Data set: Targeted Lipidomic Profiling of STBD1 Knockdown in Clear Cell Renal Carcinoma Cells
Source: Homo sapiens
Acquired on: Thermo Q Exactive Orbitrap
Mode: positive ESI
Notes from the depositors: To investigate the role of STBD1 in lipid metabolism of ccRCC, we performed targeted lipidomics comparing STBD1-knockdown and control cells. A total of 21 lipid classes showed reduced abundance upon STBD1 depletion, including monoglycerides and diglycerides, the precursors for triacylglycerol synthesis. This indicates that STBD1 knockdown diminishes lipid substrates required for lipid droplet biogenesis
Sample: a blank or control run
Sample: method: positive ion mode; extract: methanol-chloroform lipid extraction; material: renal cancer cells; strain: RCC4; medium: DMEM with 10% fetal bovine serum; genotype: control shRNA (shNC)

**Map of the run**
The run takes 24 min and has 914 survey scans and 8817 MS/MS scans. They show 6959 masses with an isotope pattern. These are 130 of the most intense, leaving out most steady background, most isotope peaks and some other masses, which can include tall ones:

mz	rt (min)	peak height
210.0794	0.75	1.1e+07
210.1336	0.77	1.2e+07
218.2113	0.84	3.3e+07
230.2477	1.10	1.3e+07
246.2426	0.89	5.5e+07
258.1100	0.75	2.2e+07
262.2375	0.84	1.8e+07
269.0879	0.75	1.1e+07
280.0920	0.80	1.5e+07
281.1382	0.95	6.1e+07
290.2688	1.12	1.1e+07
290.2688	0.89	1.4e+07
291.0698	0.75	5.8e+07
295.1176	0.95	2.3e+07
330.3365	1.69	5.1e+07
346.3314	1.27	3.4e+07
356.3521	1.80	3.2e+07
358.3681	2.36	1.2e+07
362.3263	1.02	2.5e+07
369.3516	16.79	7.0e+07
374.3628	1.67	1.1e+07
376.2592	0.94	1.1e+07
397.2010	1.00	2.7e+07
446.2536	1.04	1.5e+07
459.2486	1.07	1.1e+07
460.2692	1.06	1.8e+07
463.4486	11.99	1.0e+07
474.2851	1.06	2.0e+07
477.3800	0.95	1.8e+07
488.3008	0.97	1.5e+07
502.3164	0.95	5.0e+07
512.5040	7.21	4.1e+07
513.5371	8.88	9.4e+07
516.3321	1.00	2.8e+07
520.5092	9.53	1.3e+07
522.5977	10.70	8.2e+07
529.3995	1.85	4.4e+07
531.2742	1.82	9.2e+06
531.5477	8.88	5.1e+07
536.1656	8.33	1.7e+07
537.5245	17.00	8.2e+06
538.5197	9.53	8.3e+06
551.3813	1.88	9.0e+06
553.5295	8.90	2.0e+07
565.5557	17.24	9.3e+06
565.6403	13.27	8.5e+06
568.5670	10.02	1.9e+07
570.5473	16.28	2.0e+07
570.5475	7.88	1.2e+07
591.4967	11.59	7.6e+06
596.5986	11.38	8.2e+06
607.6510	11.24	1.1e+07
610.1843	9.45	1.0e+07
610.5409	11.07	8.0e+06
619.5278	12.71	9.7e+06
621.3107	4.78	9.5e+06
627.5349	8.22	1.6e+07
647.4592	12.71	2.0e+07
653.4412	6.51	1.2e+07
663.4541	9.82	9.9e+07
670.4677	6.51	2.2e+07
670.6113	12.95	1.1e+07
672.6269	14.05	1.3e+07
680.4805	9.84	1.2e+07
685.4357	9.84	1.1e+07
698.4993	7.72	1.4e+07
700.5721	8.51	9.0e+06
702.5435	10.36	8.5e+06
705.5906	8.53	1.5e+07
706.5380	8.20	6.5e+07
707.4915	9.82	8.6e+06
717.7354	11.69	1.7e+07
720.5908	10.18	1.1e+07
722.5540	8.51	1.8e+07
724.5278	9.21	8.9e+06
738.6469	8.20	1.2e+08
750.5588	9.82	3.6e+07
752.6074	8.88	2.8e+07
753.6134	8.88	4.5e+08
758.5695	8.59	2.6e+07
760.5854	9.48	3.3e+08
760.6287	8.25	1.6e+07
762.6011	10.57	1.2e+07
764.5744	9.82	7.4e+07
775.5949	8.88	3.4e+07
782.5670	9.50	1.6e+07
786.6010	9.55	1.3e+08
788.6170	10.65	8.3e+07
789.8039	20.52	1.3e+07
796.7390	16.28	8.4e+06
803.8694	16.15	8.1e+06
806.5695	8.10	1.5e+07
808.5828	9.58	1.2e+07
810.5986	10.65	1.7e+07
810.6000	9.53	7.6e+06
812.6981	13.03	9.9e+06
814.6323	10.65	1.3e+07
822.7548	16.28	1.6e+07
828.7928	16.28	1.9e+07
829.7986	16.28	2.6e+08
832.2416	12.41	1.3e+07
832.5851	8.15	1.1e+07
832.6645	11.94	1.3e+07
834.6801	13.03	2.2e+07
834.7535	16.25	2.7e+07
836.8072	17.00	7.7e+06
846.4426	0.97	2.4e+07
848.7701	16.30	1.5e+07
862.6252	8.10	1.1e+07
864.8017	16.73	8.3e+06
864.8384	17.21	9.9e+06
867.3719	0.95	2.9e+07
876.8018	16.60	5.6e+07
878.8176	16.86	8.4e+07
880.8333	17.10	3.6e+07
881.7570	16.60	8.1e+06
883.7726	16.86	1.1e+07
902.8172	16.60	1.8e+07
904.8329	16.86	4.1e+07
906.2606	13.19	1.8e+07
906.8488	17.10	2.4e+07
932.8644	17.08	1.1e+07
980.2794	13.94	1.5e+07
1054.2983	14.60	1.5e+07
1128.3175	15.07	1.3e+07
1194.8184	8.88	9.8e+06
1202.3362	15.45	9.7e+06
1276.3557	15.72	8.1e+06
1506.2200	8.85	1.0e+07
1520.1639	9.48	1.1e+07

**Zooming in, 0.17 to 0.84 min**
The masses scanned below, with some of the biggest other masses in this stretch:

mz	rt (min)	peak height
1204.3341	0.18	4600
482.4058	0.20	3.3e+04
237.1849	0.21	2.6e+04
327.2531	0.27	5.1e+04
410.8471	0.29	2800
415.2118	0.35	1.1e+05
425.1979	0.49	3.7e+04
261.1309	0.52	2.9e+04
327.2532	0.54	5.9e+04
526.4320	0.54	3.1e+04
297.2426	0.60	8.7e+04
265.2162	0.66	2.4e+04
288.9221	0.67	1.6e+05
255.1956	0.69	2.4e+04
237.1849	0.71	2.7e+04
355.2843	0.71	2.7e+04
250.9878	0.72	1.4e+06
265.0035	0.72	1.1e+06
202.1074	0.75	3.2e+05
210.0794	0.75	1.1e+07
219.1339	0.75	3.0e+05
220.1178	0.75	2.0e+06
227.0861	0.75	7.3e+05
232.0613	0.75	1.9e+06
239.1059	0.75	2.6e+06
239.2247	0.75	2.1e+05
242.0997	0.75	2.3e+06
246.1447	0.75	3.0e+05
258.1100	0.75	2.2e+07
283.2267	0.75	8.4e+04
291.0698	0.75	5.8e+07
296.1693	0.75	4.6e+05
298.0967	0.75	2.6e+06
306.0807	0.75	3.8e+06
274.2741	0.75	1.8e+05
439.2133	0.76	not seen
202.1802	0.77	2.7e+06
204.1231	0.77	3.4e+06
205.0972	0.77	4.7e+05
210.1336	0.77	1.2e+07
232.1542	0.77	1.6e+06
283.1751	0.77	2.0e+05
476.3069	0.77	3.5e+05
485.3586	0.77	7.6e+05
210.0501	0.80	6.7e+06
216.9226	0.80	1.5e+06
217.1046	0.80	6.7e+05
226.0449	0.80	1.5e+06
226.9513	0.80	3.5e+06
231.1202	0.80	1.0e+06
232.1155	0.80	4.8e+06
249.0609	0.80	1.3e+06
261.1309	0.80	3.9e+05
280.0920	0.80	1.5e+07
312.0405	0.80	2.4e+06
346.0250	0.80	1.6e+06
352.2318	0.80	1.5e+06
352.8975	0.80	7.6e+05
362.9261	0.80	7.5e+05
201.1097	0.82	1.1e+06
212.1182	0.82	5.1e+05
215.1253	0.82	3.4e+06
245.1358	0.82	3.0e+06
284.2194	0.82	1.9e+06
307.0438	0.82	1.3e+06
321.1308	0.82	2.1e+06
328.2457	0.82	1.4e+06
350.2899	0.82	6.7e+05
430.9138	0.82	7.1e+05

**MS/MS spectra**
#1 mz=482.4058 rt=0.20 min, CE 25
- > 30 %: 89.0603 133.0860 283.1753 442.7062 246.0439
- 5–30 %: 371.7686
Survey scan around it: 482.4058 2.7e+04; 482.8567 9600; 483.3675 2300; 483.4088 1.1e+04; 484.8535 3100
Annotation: C25H56NO7+; most likely C25H52O7 as [M+NH4]+. No structure assigned. Likely class: Organooxygen compounds.

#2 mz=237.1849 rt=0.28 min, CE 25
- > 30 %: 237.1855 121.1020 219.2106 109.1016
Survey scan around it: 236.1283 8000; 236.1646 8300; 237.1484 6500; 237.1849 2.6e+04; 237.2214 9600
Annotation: Ion formula C15H25O2+; adduct and structure open.
Structure candidates for C15H24O2 [M+H]+, most likely first: CC1=CCCC2(C)C(OC=O)C(C)CCC12C, p=0.12; C=C(C)C(=O)OCC1CC2CCC1(C)C2(C)C, p=0.04; other, p=0.84
Annotated peaks: 109.1016 C8H13+; 121.1020 C9H13+; 237.1855 C15H25O2+ (precursor)

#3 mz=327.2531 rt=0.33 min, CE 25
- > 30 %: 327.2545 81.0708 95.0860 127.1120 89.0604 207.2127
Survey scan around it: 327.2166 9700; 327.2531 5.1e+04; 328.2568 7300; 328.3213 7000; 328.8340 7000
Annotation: C19H35O4+; most likely C19H34O4 as [M+H]+. No structure assigned.
Annotated peaks: 81.0708 C6H9+; 95.0860 C7H11+; 127.1120 C8H15O+; 207.2127 C15H27+; 327.2545 C19H35O4+ (precursor)

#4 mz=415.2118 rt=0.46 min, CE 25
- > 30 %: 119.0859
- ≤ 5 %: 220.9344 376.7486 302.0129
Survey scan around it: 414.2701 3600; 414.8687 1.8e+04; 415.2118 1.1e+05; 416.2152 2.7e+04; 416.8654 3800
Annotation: Ion formula C24H31O6+; adduct and structure open.
Structure candidates for C24H30O6 [M+H]+, most likely first: Dimethyldibenzylidene sorbitol, Cc1ccc(C2OC3COC(c4ccc(C)c(C)c4)OC3C(C(O)CO)O2)cc1C, p=0.28; CCc1ccc(C2OC3COC(c4ccc(CC)cc4)OC3C(C(O)CO)O2)cc1, p=0.07; other, p=0.65
Annotated peaks: 119.0859 C9H11+

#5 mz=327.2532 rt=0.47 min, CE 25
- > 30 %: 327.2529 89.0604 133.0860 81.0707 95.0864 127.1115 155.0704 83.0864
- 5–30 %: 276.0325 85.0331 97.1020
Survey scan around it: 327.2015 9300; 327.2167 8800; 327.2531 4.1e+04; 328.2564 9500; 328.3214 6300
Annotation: Ion formula C19H35O4+; adduct and structure open.
Annotated peaks: 81.0707 C6H9+; 83.0864 C6H11+; 95.0864 C7H11+; 97.1020 C7H13+; 127.1115 C8H15O+; 155.0704 C8H11O3+; 327.2529 C19H35O4+ (precursor)

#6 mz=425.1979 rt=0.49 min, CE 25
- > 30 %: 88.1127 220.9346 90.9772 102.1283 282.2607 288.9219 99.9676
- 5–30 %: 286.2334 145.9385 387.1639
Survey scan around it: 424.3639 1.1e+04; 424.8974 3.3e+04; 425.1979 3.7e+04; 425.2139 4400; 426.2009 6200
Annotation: By mass alone: 102.1283 C6H16N+, 88.1127 C5H14N+. The spectrum may be mixed.

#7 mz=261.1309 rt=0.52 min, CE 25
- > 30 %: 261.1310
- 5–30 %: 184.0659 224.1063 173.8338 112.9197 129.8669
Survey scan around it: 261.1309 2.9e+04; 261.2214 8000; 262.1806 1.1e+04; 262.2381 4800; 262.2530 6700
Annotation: Ion formula probably C10H22NaO6+. Another ion of the same compound would help confirm this.

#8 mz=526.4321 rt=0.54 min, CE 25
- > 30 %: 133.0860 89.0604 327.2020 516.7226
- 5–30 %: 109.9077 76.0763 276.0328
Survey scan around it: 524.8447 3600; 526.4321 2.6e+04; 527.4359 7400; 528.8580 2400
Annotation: Ion formula C27H60NO8+; adduct and structure open. Likely class: Organooxygen compounds.
Annotated peaks: 327.2020 C14H31O8+

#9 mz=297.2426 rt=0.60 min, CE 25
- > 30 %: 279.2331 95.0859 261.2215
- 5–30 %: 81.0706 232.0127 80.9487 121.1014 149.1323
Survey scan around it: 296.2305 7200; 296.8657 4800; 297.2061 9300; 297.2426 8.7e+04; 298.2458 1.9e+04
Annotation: Ion formula C18H33O3+; adduct and structure open.
Annotated peaks: 81.0706 C6H9+; 95.0859 C7H11+; 121.1014 C9H13+; 149.1323 C11H17+; 279.2331 C18H31O2+

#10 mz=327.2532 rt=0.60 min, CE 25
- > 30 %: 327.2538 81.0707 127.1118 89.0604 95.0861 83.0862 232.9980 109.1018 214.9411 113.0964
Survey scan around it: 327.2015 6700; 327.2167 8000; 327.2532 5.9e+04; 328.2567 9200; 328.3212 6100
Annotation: Ion formula C19H35O4+; adduct and structure open.
Annotated peaks: 81.0707 C6H9+; 83.0862 C6H11+; 95.0861 C7H11+; 109.1018 C8H13+; 113.0964 C7H13O+; 127.1118 C8H15O+; 327.2538 C19H35O4+ (precursor)

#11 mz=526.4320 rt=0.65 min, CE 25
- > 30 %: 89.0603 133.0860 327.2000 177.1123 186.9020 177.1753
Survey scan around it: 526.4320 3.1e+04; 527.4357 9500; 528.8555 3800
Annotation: C27H60NO8+; most likely C27H56O8 as [M+NH4]+. No structure assigned. Likely class: Organooxygen compounds.
Structure candidates for C27H56O8 [M+NH4]+, most likely first: CCCCCCCCCCCCCOCCOCCOCCOCCOCCOCCOCCO, p=0.19; CCCCCCCCCCCC(C)OCCOCCOCCOCCOCCOCCOCCO (in silico), p=0.10; other, p=0.71

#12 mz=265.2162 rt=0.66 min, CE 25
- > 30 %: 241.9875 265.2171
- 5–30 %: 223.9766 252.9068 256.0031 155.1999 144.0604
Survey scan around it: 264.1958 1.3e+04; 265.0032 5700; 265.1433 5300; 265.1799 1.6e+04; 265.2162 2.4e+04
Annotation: Ion formula C17H29O2+; adduct and structure open. Another ion of the same compound would help confirm this. The spectrum may be mixed.

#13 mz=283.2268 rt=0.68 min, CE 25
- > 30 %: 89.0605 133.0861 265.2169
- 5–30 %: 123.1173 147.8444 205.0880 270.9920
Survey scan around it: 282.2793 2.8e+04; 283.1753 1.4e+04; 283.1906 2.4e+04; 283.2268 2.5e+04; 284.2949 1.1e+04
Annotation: C17H31O3+; most likely C17H30O3 as [M+H]+. No structure assigned. The spectrum may be mixed.
Annotated peaks: 123.1173 C9H15+; 265.2169 C17H29O2+

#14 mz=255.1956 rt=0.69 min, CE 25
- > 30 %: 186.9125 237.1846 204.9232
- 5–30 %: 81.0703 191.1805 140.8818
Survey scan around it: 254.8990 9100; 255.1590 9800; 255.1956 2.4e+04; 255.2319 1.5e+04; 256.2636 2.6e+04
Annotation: Ion formula probably C15H27O3+. This scan alone may not settle the call. Much of the strong signal is not assigned to this ion. The spectrum may be mixed.

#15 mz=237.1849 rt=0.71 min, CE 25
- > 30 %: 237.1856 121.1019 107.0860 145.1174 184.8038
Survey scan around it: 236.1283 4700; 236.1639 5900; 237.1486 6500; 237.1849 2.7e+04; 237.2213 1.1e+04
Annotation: Ion formula C15H25O2+; adduct and structure open.
Structure candidates for C15H24O2 [M+H]+, most likely first: C=C(C)C(CCC1(C)C2CC3C(C2)C31C)OO, p=0.13; CC1=CCCC2(C)C(OC=O)C(C)CCC12C, p=0.09; alpha-Santaldiol, CC1(CCC=C(CO)CO)C2CC3C(C2)C31C, p=0.07; other, p=0.71
Annotated peaks: 107.0860 C8H11+; 121.1019 C9H13+; 237.1856 C15H25O2+ (precursor)

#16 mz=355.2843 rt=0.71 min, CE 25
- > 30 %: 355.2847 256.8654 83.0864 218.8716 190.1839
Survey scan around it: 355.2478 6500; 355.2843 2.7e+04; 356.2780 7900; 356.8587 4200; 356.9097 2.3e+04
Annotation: Ion formula probably C21H39O4+. This scan alone may not settle the call. Much of the strong signal is not assigned to this ion.

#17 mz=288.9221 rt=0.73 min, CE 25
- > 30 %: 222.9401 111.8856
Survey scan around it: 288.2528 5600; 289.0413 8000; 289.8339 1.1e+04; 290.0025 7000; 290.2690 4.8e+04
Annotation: Likely inorganic or metal-containing ion. This scan alone may not settle the call.

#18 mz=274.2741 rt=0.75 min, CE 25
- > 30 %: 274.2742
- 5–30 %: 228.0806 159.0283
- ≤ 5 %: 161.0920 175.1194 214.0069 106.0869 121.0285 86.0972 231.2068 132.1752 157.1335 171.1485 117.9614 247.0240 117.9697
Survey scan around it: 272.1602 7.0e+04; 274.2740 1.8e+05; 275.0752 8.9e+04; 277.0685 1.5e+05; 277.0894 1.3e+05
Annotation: Ion formula probably C16H36NO2+. This scan alone may not settle the call.

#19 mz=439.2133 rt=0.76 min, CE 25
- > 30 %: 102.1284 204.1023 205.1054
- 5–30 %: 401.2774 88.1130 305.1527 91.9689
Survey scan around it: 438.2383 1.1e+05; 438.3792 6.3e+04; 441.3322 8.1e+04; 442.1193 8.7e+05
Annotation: By mass alone: 102.1284 C6H16N+, 88.1130 C5H14N+.

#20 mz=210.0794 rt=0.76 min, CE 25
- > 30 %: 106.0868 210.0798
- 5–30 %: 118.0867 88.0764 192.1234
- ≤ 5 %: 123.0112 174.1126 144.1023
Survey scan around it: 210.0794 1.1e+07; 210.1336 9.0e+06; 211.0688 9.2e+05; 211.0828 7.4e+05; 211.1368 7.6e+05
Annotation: Ion formula probably C7H16NO4S+.
Structure candidates, most likely first: 3-[bis(2-hydroxyethyl)amino]propane-1-sulfonic acid, O=S(=O)(O)CCCN(CCO)CCO as [M+H-H2O]+, p=0.25; 2-[bis(2-hydroxyethyl)amino]-3-sulfanylpropanoic acid, O=C(O)C(CS)N(CCO)CCO as [M+H]+, p=0.09; other, p=0.66
Annotated peaks: 88.0764 C4H10NO+; 106.0868 C4H12NO2+; 118.0867 C5H12NO2+; 210.0798 C7H16NO4S+ (precursor)

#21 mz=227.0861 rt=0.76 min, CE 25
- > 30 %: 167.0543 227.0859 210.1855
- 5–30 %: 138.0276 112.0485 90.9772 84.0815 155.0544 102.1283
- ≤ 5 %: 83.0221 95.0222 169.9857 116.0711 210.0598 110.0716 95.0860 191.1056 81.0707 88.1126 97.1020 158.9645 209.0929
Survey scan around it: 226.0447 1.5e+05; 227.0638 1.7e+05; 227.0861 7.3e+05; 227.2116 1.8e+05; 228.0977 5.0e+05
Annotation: Likely siloxane background ion.

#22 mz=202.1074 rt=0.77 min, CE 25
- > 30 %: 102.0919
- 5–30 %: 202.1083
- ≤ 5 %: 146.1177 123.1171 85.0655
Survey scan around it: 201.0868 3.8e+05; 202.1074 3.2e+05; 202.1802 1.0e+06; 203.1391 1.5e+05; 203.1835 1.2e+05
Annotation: Ion formula C9H16NO4+; adduct and structure open.
Annotated peaks: 102.0919 C5H12NO+; 146.1177 C7H16NO2+; 202.1083 C9H16NO4+ (precursor)

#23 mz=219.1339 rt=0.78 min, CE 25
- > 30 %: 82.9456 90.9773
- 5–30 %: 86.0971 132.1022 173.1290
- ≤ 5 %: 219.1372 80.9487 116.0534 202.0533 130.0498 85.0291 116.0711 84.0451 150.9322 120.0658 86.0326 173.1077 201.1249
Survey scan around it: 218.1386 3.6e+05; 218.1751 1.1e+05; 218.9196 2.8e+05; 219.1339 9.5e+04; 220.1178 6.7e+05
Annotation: C9H19N2O4+; most likely C9H18N2O4 as [M+H]+. No structure assigned. Much of the strong signal is not assigned to this ion. The spectrum may be mixed.

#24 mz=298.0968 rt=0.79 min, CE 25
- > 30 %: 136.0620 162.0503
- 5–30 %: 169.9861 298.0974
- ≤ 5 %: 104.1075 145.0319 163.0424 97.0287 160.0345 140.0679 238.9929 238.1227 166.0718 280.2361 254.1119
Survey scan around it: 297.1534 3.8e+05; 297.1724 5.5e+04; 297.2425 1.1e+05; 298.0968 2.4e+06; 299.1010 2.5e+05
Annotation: [M+H]+ of C11H15N5O3S, probably 5'-methylthioadenosine, CSCC1OC(n2cnc3c(N)ncnc32)C(O)C1O. Likely class: 5'-deoxyribonucleosides.
Structure candidates for C11H15N5O3S [M+H]+, most likely first: 5'-methylthioadenosine, CSCC1OC(n2cnc3c(N)ncnc32)C(O)C1O, p=0.88; other, p=0.12
Annotated peaks: 136.0620 C5H6N5+ protonated adenine; 298.0974 C11H16N5O3S+ (precursor)

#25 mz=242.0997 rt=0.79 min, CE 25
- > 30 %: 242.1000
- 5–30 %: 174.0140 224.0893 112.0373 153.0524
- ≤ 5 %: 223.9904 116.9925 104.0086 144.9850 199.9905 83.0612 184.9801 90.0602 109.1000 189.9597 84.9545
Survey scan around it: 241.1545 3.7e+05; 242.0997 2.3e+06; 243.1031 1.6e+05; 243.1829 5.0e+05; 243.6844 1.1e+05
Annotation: Ion formula C9H17NNaO5+; adduct and structure open.

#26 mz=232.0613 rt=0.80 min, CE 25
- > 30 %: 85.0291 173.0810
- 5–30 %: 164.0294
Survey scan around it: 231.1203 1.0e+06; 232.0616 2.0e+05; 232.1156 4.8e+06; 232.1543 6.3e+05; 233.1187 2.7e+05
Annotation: Ion formula probably C7H15NNaO4S+. Another ion of the same compound would help confirm this. The spectrum may be mixed.
Annotated peaks: 85.0291 C4H5O2+

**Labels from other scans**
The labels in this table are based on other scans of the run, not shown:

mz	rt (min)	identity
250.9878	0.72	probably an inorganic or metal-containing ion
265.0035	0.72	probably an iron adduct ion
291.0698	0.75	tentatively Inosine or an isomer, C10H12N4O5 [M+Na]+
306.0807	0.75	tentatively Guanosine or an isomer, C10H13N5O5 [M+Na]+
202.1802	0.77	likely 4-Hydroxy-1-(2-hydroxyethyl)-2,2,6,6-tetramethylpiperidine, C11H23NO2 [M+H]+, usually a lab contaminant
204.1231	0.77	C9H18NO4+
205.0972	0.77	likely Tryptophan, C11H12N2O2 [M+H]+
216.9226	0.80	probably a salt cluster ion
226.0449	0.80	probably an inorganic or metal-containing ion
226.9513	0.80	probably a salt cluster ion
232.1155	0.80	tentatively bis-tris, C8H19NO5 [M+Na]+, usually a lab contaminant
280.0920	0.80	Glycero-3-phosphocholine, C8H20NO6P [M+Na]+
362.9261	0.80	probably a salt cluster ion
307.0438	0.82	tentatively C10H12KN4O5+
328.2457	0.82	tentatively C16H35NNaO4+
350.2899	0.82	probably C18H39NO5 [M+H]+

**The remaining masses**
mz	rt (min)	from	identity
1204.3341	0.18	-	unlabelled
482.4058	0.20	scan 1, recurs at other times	probably C25H52O7 [M+NH4]+ (perhaps background, or a peak's tail)
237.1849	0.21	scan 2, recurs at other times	C15H25O2+ (perhaps background, or a peak's tail)
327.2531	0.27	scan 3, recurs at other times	probably C19H34O4 [M+H]+ (perhaps background, or a peak's tail)
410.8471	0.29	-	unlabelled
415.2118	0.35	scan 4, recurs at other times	C24H31O6+ (perhaps background, or a peak's tail)
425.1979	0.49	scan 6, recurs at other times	unlabelled (perhaps background, or a peak's tail)
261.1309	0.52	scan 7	tentatively C10H22NaO6+
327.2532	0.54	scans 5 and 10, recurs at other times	C19H35O4+ (perhaps background, or a peak's tail)
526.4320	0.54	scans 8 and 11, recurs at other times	probably C27H56O8 [M+NH4]+ (perhaps background, or a peak's tail)
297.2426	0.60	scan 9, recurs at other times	C18H33O3+ (perhaps background, or a peak's tail)
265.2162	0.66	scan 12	probably C17H29O2+ (the spectrum may be mixed)
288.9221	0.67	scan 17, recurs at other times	probably an inorganic or metal-containing ion (perhaps background, or a peak's tail)
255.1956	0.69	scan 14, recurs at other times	tentatively C15H27O3+ (the spectrum may be mixed) (perhaps background, or a peak's tail)
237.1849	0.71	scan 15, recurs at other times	C15H25O2+ (perhaps background, or a peak's tail)
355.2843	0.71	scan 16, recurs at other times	tentatively C21H39O4+ (the spectrum may be mixed) (perhaps background, or a peak's tail)
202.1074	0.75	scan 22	C9H16NO4+
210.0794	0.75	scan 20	tentatively C7H16NO4S+
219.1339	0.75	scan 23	probably C9H18N2O4 [M+H]+ (the spectrum may be mixed)
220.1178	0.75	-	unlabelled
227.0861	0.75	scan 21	probably a siloxane background ion
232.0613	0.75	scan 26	tentatively C7H15NNaO4S+ (the spectrum may be mixed)
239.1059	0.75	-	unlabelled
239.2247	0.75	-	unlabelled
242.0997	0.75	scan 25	probably C9H17NNaO5+
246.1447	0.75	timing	probably [M+2Na-H]+ of the molecule that gives 202.1802 (C11H23NO2), usually a lab contaminant
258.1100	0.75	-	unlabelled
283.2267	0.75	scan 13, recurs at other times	probably C17H30O3 [M+H]+ (the spectrum may be mixed) (perhaps background, or a peak's tail)
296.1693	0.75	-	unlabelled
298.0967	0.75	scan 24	likely 5'-methylthioadenosine, C11H15N5O3S [M+H]+
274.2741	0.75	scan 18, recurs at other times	tentatively C16H36NO2+ (perhaps background, or a peak's tail)
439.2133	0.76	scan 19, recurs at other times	unlabelled (perhaps background, or a peak's tail)
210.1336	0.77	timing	probably [M+H]+ of the molecule that gives 232.1155 (tentatively bis-tris), usually a lab contaminant
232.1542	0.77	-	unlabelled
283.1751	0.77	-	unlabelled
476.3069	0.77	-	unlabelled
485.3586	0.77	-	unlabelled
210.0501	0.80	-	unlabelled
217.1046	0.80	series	probably an ethoxylated polymer, in a series with steps of C2H4O
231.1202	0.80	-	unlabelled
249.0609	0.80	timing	probably [M+2Na-H]+ of the molecule that gives 205.0972 (likely Tryptophan)
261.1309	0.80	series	probably an ethoxylated polymer, in a series with steps of C2H4O
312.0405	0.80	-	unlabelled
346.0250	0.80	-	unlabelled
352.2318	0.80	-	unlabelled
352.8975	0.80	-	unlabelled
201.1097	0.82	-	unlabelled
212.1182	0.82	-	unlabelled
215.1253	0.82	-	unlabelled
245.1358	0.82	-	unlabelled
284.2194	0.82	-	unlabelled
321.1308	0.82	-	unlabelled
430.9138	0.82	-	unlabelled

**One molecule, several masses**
- At 0.77 min, 2 masses probably come from one molecule, likely 4-Hydroxy-1-(2-hydroxyethyl)-2,2,6,6-tetramethylpiperidine (C11H23NO2), usually a lab contaminant: 202.1802 [M+H]+ and 246.1447 [M+2Na-H]+.
- At 0.77 min, 2 masses probably come from one molecule, likely Tryptophan (C11H12N2O2): 205.0972 [M+H]+ and 249.0609 [M+2Na-H]+.
- At 0.80 min, 2 masses probably come from one molecule, tentatively bis-tris (C8H19NO5), usually a lab contaminant: 232.1155 [M+Na]+ and 210.1336 [M+H]+.